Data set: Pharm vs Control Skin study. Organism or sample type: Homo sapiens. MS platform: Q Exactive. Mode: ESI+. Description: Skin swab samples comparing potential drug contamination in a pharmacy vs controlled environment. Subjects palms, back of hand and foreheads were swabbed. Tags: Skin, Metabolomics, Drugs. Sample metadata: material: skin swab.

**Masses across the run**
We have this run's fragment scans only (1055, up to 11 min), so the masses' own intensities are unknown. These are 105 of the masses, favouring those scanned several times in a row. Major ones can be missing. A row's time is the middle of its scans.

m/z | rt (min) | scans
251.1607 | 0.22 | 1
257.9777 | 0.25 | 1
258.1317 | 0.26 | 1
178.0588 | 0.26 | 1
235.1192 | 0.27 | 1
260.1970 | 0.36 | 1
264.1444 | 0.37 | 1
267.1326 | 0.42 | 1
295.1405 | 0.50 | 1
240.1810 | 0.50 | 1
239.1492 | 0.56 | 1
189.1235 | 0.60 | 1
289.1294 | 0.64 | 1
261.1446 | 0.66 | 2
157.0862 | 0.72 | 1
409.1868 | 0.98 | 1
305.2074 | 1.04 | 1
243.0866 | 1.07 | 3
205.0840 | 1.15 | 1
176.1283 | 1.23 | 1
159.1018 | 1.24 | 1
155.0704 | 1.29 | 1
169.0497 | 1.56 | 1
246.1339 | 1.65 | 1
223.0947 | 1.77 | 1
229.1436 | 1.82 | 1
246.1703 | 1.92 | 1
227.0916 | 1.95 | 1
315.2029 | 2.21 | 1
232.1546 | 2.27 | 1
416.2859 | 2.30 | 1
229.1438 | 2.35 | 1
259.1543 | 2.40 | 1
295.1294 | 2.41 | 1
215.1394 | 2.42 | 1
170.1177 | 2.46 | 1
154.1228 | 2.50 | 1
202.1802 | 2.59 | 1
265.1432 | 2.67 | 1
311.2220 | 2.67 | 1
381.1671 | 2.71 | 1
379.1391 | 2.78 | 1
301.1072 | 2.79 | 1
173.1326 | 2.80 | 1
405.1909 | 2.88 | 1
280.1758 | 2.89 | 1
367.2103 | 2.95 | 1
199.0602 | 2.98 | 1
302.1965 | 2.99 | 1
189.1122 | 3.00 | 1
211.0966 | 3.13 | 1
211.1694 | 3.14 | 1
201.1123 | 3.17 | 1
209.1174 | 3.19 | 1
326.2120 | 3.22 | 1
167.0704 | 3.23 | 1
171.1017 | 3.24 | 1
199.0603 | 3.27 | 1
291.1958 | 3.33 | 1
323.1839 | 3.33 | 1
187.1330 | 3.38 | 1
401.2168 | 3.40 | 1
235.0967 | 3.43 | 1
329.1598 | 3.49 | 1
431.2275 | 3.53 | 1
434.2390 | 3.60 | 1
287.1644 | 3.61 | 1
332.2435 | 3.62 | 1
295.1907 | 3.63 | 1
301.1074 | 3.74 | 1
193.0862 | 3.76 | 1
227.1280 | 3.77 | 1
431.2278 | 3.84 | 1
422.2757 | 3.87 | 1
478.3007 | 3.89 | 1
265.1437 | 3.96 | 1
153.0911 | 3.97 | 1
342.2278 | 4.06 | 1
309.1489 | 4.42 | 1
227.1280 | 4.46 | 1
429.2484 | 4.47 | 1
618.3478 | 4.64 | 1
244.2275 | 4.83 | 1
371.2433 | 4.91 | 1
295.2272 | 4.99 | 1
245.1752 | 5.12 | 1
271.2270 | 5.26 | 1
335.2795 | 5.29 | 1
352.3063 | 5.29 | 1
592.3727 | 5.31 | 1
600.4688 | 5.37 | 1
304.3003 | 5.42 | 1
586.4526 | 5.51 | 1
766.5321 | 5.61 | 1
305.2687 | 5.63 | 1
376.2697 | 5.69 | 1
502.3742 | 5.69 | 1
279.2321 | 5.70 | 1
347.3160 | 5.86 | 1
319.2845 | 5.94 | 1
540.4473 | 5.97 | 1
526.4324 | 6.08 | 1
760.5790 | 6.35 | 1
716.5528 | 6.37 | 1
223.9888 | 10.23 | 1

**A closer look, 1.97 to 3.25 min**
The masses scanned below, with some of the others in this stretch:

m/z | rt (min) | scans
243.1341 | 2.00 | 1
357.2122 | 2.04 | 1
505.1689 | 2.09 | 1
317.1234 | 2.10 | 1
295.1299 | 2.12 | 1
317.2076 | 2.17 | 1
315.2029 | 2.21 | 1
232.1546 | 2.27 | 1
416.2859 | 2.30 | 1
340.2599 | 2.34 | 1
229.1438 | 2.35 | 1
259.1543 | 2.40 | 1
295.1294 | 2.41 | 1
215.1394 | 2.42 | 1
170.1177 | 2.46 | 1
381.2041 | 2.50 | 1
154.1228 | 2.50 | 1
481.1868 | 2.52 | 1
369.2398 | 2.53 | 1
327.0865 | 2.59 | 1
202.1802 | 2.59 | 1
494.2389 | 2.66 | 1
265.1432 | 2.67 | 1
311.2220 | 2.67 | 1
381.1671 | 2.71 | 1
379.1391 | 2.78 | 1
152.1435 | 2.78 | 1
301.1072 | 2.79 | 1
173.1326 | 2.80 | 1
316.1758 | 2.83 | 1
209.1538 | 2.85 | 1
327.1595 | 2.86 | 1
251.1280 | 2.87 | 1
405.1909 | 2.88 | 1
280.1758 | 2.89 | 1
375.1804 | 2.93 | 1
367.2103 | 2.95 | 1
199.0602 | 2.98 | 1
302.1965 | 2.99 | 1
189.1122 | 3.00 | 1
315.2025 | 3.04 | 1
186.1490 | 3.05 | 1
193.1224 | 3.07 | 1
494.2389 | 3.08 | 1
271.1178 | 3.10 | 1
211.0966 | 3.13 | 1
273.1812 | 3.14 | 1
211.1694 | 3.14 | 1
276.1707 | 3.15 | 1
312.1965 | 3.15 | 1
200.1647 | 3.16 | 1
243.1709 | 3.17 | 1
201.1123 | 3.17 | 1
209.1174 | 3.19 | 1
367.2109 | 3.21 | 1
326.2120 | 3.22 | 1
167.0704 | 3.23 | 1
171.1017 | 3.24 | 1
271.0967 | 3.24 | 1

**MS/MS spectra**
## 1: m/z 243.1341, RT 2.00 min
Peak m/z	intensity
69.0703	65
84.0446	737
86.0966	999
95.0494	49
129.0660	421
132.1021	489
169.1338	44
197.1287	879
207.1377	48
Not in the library, but it fragments like Pyroglutamylvaline (CC(C)C(NC(=O)C1CCC(=O)N1)C(=O)O) offset by +14.0157 = +CH2. That gives C11H18N2O4 ([M+H]+). The formula is firmer than the structure.
Fragment ions: 69.0703 = C5H9+ | 84.0446 = C4H6NO+ | 86.0966 = C5H12N+ | 129.0660 = C5H9N2O2+ | 132.1021 = C6H14NO2+ | 169.1338 = C9H17N2O+ (loss of C2H2O3) | 197.1287 = C10H17N2O2+ (loss of CH2O2)

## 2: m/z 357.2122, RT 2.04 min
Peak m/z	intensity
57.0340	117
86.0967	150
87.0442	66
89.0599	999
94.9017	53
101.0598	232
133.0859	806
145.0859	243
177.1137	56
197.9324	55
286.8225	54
By mass alone: 145.0859 C7H13O3+, 133.0859 C6H13O3+, 101.0598 C5H9O2+, 89.0599 C4H9O2+, 87.0442 C4H7O2+, 86.0967 C5H12N+, 57.0340 C3H5O+.

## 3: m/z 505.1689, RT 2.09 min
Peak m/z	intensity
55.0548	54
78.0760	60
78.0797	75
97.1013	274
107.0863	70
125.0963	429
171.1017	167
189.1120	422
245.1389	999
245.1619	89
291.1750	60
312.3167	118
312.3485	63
A weak lead: LPI 9:1;O2, C18H33O14P, [M+H]+.
Fragment ions: 55.0548 = C4H7+ | 97.1013 = C7H13+ | 107.0863 = C8H11+ | 125.0963 = C8H13O+ | 171.1017 = C9H15O3+ | 189.1120 = C9H17O4+ | 245.1389 = C12H21O5+

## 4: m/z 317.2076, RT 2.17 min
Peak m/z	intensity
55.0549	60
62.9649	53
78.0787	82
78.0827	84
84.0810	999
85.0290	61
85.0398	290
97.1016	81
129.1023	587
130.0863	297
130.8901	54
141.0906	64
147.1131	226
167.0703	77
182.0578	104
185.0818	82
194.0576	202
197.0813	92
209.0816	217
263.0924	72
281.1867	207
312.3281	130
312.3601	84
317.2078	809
Tentative composition C15H29N2O5+. Likely class: Carboxylic acids and derivatives.
Fragment ions: 55.0549 = C4H7+ | 84.0810 = C5H10N+ | 85.0290 = C4H5O2+ | 85.0398 = C3H5N2O+ | 97.1016 = C7H13+ | 129.1023 = C6H13N2O+ | 130.0863 = C6H12NO2+ | 141.0906 = C8H13O2+ | 147.1131 = C6H15N2O2+ | 167.0703 = C9H11O3+ | 185.0818 = C9H13O4+ | 281.1867 = C15H25N2O3+ (loss of 2 H2O) | 317.2078 = precursor
Ranked candidates for C15H28N2O5 [M+H]+: 9-[[(1S)-5-amino-1-carboxypentyl]amino]-9-oxononanoic acid, NCCCCC(NC(=O)CCCCCCCC(=O)O)C(=O)O (in silico) (0.15) | something else (0.85)

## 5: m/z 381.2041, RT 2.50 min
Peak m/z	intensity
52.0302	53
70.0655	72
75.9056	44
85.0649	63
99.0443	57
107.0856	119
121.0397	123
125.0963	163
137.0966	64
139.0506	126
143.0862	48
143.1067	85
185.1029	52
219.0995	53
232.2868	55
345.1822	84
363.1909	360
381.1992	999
Precursor loses 2 H2O to 345.1822. By mass alone: 143.1067 C8H15O2+, 139.0506 C6H7N2O2+, 137.0966 C9H13O+, 125.0963 C8H13O+, 107.0856 C8H11+, 99.0443 C5H7O2+, 85.0649 C5H9O+, 70.0655 C4H8N+.

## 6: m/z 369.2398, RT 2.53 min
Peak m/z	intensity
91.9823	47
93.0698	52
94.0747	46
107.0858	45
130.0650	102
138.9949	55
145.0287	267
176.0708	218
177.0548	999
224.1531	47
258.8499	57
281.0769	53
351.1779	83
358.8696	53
Ranked ion formulas (unconfirmed): C17H38O6P+ 0.31. By mass alone: 130.0650 C9H8N+, 93.0698 C7H9+.

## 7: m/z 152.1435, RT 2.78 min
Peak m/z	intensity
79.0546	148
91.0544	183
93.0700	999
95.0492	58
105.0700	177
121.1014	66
The ion is C10H18N+.
Fragment ions: 79.0546 = C6H7+ (loss of C4H11N) | 93.0700 = C7H9+ (loss of C3H9N) | 121.1014 = C9H13+ (loss of CH5N)

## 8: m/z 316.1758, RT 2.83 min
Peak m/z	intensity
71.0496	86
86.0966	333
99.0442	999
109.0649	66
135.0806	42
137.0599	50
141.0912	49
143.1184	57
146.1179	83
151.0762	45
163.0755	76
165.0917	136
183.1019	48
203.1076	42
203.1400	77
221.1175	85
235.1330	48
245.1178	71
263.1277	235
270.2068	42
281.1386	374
The ion is C15H26NO6+.
Fragment ions: 71.0496 = C4H7O+ | 99.0442 = C5H7O2+ | 109.0649 = C7H9O+ | 135.0806 = C9H11O+ | 137.0599 = C8H9O2+ | 141.0912 = C8H13O2+ | 151.0762 = C9H11O2+ | 163.0755 = C10H11O2+ | 165.0917 = C10H13O2+ | 183.1019 = C10H15O3+ | 203.1076 = C13H15O2+ | 221.1175 = C13H17O3+ | 235.1330 = C14H19O3+ | 245.1178 = C15H17O3+ | 263.1277 = C15H19O4+ (loss of 2 H2O + NH3) | 281.1386 = C15H21O5+ (loss of H2O + NH3)

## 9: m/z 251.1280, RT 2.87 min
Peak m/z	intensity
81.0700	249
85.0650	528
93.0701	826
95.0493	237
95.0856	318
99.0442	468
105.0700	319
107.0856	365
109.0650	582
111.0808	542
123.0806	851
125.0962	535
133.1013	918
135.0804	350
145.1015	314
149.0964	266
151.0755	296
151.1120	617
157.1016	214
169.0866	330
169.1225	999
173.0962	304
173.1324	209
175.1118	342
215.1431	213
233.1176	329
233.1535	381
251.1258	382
The ion is C14H19O4+.
Fragment ions: 81.0700 = C6H9+ | 85.0650 = C5H9O+ | 93.0701 = C7H9+ | 95.0493 = C6H7O+ | 95.0856 = C7H11+ | 99.0442 = C5H7O2+ | 105.0700 = C8H9+ | 107.0856 = C8H11+ | 109.0650 = C7H9O+ | 111.0808 = C7H11O+ | 123.0806 = C8H11O+ | 125.0962 = C8H13O+ | 133.1013 = C10H13+ | 135.0804 = C9H11O+ | 145.1015 = C11H13+ | 149.0964 = C10H13O+ | 151.0755 = C9H11O2+ | 151.1120 = C10H15O+ | 157.1016 = C12H13+ (loss of C2H6O4) | 169.0866 = C9H13O3+ (loss of C5H6O) | 169.1225 = C10H17O2+ (loss of C4H2O2) | 173.0962 = C12H13O+ (loss of C2H6O3) | 173.1324 = C13H17+ (loss of CH2O4) | 175.1118 = C12H15O+ (loss of C2H4O3) | 233.1176 = C14H17O3+ (loss of H2O) | 251.1258 = precursor

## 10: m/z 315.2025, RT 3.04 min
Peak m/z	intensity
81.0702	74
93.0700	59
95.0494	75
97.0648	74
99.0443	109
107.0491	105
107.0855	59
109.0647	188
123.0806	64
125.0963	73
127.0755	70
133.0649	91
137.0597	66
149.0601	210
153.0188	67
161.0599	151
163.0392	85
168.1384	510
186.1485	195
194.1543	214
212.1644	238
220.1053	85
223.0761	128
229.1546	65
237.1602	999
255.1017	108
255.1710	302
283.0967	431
By mass alone: 168.1384 C10H18NO+, 127.0755 C7H11O2+, 125.0963 C8H13O+, 123.0806 C8H11O+, 109.0647 C7H9O+, 107.0855 C8H11+, 107.0491 C7H7O+, 99.0443 C5H7O2+, 97.0648 C6H9O+, 95.0494 C6H7O+, 93.0700 C7H9+, 81.0702 C6H9+.

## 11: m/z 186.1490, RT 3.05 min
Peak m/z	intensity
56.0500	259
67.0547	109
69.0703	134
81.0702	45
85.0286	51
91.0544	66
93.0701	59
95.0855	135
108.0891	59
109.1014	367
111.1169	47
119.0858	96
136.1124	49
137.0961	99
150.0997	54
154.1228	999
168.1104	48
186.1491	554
C10H20NO2+; most likely C10H19NO2 as [M+H]+. No structure assigned.
Fragment ions: 56.0500 = C3H6N+ | 67.0547 = C5H7+ | 69.0703 = C5H9+ | 81.0702 = C6H9+ | 85.0286 = C4H5O2+ | 91.0544 = C7H7+ | 93.0701 = C7H9+ | 95.0855 = C7H11+ (loss of C3H9NO2) | 109.1014 = C8H13+ (loss of C2H7NO2) | 111.1169 = C8H15+ (loss of C2H5NO2) | 119.0858 = C9H11+ | 136.1124 = C9H14N+ | 137.0961 = C9H13O+ | 154.1228 = C9H16NO+ (loss of CH4O) | 186.1491 = precursor
Ranked candidates for C10H19NO2 [M+H]+: methyl 2-[1-(aminomethyl)cyclohexyl]acetate, COC(=O)CC1(CN)CCCCC1 (0.50) | something else (0.50)

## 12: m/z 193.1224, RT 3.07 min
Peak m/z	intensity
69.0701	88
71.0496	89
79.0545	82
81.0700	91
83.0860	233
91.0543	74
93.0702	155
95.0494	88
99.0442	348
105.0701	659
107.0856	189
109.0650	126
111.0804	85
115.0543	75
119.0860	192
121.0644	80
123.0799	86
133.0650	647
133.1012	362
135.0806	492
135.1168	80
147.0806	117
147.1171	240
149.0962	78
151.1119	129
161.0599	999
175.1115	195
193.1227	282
The ion is C12H17O2+.
Fragment ions: 69.0701 = C5H9+ | 71.0496 = C4H7O+ | 79.0545 = C6H7+ | 81.0700 = C6H9+ | 83.0860 = C6H11+ | 91.0543 = C7H7+ | 93.0702 = C7H9+ | 95.0494 = C6H7O+ (loss of C6H10O) | 99.0442 = C5H7O2+ (loss of C7H10) | 105.0701 = C8H9+ (loss of C4H8O2) | 107.0856 = C8H11+ (loss of C4H6O2) | 109.0650 = C7H9O+ (loss of C5H8O) | 111.0804 = C7H11O+ (loss of C5H6O) | 115.0543 = C9H7+ | 119.0860 = C9H11+ (loss of C3H6O2) | 121.0644 = C8H9O+ (loss of C4H8O) | 123.0799 = C8H11O+ (loss of C4H6O) | 133.0650 = C9H9O+ (loss of C3H8O) | 133.1012 = C10H13+ (loss of C2H4O2) | 135.0806 = C9H11O+ (loss of C3H6O) | 135.1168 = C10H15+ (loss of C2H2O2) | 147.0806 = C10H11O+ (loss of C2H6O) | 147.1171 = C11H15+ (loss of CH2O2) | 149.0962 = C10H13O+ (loss of C2H4O) | 151.1119 = C10H15O+ (loss of C2H2O) | 175.1115 = C12H15O+ (loss of H2O) | 193.1227 = precursor

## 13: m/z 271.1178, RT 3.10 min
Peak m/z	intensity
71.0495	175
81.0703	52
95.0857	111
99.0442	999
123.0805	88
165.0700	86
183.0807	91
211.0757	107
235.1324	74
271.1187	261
Tentative composition C13H19O6+. Another ion of the same compound would help confirm this.
Fragment ions: 71.0495 = C4H7O+ | 81.0703 = C6H9+ | 95.0857 = C7H11+ | 99.0442 = C5H7O2+ | 123.0805 = C8H11O+ | 271.1187 = precursor

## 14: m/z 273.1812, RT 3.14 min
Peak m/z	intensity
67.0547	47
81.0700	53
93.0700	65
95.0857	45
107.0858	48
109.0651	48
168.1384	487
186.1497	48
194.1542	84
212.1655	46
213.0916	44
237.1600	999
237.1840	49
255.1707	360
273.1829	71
Tentative composition C13H25N2O4+. A better scan would help confirm this.
Fragment ions: 67.0547 = C5H7+ | 81.0700 = C6H9+ | 93.0700 = C7H9+ | 95.0857 = C7H11+ | 107.0858 = C8H11+ | 109.0651 = C7H9O+ | 168.1384 = C10H18NO+ | 186.1497 = C10H20NO2+ (loss of C3H5NO2) | 194.1542 = C12H20NO+ (loss of CH5NO3) | 212.1655 = C12H22NO2+ (loss of CH3NO2) | 237.1600 = C13H21N2O2+ (loss of 2 H2O) | 255.1707 = C13H23N2O3+ (loss of H2O) | 273.1829 = precursor

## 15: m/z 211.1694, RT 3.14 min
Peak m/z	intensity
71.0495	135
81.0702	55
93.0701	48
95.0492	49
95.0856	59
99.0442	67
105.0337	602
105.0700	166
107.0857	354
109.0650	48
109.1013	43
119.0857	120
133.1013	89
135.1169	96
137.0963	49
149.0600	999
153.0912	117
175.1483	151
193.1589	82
C13H23O2+; most likely C13H22O2 as [M+H]+. No structure assigned.

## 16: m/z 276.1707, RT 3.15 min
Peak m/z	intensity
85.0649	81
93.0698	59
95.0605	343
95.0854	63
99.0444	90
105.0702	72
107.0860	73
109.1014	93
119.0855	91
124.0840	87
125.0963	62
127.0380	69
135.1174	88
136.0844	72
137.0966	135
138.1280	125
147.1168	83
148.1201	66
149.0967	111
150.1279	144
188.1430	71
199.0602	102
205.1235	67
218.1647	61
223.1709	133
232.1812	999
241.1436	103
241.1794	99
Tentative composition C15H22N3O2+.
Fragment ions: 85.0649 = C5H9O+ | 93.0698 = C7H9+ | 95.0605 = C5H7N2+ | 95.0854 = C7H11+ | 99.0444 = C5H7O2+ | 105.0702 = C8H9+ | 107.0860 = C8H11+ | 109.1014 = C8H13+ | 119.0855 = C9H11+ | 125.0963 = C8H13O+ | 135.1174 = C10H15+ | 137.0966 = C9H13O+ | 138.1280 = C9H16N+ | 147.1168 = C11H15+ | 149.0967 = C10H13O+ | 150.1279 = C10H16N+ | 188.1430 = C13H18N+ (loss of C2H4N2O2) | 205.1235 = C13H17O2+ (loss of C2H5N3) | 218.1647 = C13H20N3+ (loss of C2H2O2) | 232.1812 = C14H22N3+ (loss of CO2)

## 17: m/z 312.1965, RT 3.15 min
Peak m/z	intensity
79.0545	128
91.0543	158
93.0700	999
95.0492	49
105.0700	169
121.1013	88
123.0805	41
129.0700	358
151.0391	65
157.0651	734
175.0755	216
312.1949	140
The ion is C20H26NO2+.
Fragment ions: 79.0545 = C6H7+ | 91.0543 = C7H7+ | 93.0700 = C7H9+ | 95.0492 = C6H7O+ | 105.0700 = C8H9+ | 121.1013 = C9H13+ | 123.0805 = C8H11O+ | 129.0700 = C10H9+ | 157.0651 = C11H9O+ | 175.0755 = C11H11O2+ | 312.1949 = precursor

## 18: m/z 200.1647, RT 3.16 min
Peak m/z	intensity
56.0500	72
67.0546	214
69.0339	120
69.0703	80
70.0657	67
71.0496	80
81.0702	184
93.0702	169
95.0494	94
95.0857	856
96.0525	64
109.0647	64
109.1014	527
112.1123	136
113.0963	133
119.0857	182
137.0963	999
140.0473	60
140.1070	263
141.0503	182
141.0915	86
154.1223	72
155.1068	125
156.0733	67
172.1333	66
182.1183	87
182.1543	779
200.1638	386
Tentative composition C11H22NO2+.
Fragment ions: 56.0500 = C3H6N+ | 67.0546 = C5H7+ | 69.0339 = C4H5O+ | 69.0703 = C5H9+ | 70.0657 = C4H8N+ | 71.0496 = C4H7O+ | 81.0702 = C6H9+ | 93.0702 = C7H9+ | 95.0494 = C6H7O+ | 95.0857 = C7H11+ | 109.0647 = C7H9O+ | 109.1014 = C8H13+ (loss of C3H9NO2) | 112.1123 = C7H14N+ (loss of C4H8O2) | 113.0963 = C7H13O+ (loss of C4H9NO) | 119.0857 = C9H11+ | 137.0963 = C9H13O+ | 140.1070 = C8H14NO+ (loss of C3H8O) | 141.0915 = C8H13O2+ (loss of C3H9N) | 154.1223 = C9H16NO+ (loss of C2H6O) | 155.1068 = C9H15O2+ (loss of C2H7N) | 172.1333 = C9H18NO2+ (loss of C2H4) | 182.1543 = C11H20NO+ (loss of H2O) | 200.1638 = precursor

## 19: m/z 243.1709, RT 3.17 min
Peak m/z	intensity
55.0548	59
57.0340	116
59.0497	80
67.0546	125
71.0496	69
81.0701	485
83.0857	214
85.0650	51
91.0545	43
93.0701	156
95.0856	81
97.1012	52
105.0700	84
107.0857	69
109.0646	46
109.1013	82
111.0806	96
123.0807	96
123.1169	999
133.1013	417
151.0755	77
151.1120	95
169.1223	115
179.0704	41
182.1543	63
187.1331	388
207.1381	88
C12H23N2O3+; most likely C12H22N2O3 as [M+H]+. No structure assigned. A better scan would help confirm this.
Fragment ions: 55.0548 = C4H7+ | 57.0340 = C3H5O+ | 59.0497 = C3H7O+ | 67.0546 = C5H7+ | 71.0496 = C4H7O+ | 81.0701 = C6H9+ | 83.0857 = C6H11+ | 85.0650 = C5H9O+ | 91.0545 = C7H7+ | 93.0701 = C7H9+ | 95.0856 = C7H11+ | 97.1012 = C7H13+ | 105.0700 = C8H9+ | 107.0857 = C8H11+ | 109.0646 = C7H9O+ | 109.1013 = C8H13+ | 111.0806 = C7H11O+ | 123.0807 = C8H11O+ | 123.1169 = C9H15+ | 133.1013 = C10H13+ | 151.0755 = C9H11O2+ | 151.1120 = C10H15O+ (loss of C2H8N2O2) | 169.1223 = C10H17O2+ (loss of C2H6N2O) | 182.1543 = C11H20NO+ (loss of CH3NO2) | 187.1331 = C10H19O3+ (loss of C2H4N2)

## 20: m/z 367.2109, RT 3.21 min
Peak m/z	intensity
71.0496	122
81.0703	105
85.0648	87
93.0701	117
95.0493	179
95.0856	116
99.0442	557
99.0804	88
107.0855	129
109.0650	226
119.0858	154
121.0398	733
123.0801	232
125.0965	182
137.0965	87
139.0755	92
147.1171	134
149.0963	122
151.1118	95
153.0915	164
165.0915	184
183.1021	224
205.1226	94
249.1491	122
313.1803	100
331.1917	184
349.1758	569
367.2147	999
Precursor loses 3 H2O to 313.1803. By mass alone: 165.0915 C10H13O2+, 153.0915 C9H13O2+, 151.1118 C10H15O+, 149.0963 C10H13O+, 147.1171 C11H15+, 139.0755 C8H11O2+, 137.0965 C9H13O+, 125.0965 C8H13O+, 119.0858 C9H11+, 109.0650 C7H9O+, 107.0855 C8H11+, 99.0804 C6H11O+, 99.0442 C5H7O2+, 95.0856 C7H11+, 95.0493 C6H7O+, 93.0701 C7H9+, 85.0648 C5H9O+, 81.0703 C6H9+, 71.0496 C4H7O+.

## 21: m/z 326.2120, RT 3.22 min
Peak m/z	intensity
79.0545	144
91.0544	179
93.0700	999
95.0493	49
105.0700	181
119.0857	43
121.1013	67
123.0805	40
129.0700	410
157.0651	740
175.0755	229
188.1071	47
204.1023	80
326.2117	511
The ion is C21H28NO2+.
Fragment ions: 79.0545 = C6H7+ | 91.0544 = C7H7+ | 93.0700 = C7H9+ | 95.0493 = C6H7O+ | 105.0700 = C8H9+ | 119.0857 = C9H11+ | 121.1013 = C9H13+ | 123.0805 = C8H11O+ | 129.0700 = C10H9+ | 157.0651 = C11H9O+ | 175.0755 = C11H11O2+ | 188.1071 = C12H14NO+ | 204.1023 = C12H14NO2+ | 326.2117 = precursor

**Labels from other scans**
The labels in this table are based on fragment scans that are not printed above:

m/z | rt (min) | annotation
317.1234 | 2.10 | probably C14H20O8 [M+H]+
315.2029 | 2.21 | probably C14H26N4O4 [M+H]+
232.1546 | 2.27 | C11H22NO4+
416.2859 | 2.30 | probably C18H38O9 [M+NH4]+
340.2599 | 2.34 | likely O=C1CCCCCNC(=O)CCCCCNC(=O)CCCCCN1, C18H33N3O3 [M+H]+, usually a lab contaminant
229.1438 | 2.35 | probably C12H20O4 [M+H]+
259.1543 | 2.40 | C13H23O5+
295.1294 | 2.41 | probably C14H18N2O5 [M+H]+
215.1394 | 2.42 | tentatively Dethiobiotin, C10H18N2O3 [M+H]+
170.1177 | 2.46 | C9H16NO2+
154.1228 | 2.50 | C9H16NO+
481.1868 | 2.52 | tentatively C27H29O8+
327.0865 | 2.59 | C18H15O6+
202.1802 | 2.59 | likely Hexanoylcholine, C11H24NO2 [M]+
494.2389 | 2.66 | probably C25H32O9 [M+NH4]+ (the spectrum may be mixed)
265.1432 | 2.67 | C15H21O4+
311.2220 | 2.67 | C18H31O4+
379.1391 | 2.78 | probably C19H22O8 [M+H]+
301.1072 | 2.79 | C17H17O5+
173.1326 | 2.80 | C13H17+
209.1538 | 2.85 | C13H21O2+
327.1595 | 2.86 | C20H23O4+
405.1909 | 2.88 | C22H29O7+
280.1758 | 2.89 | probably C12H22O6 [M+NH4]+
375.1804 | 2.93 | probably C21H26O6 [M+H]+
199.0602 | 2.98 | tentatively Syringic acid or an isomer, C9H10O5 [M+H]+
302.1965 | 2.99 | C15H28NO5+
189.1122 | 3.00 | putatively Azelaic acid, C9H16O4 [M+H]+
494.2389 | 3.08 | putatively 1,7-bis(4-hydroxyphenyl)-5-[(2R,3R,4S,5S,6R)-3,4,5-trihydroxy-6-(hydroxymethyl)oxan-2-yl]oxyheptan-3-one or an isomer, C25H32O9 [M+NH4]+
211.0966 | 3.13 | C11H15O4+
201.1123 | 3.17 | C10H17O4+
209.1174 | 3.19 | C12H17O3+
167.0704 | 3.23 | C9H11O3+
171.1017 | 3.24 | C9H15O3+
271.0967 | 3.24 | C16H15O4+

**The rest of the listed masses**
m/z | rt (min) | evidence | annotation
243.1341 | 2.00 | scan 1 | probably C11H18N2O4 [M+H]+
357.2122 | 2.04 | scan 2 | no label
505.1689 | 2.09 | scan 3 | tentatively LPI 9:1;O2, C18H33O14P [M+H]+
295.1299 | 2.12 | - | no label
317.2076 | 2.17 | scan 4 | tentatively C15H29N2O5+
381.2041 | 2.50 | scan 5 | no label
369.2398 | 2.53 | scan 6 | no label
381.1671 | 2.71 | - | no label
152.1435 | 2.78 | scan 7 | C10H18N+
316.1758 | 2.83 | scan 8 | C15H26NO6+
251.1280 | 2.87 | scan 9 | C14H19O4+
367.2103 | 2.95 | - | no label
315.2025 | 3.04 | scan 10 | no label
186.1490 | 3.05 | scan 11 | probably C10H19NO2 [M+H]+
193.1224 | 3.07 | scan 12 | C12H17O2+
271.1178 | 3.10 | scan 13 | tentatively C13H19O6+
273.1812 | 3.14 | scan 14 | tentatively C13H25N2O4+
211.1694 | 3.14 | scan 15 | probably C13H22O2 [M+H]+
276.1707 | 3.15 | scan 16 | tentatively C15H22N3O2+
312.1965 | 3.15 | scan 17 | C20H26NO2+
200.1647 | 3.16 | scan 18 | tentatively C11H22NO2+
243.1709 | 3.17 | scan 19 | probably C12H22N2O3 [M+H]+
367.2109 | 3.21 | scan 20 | no label
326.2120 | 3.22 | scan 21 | C21H28NO2+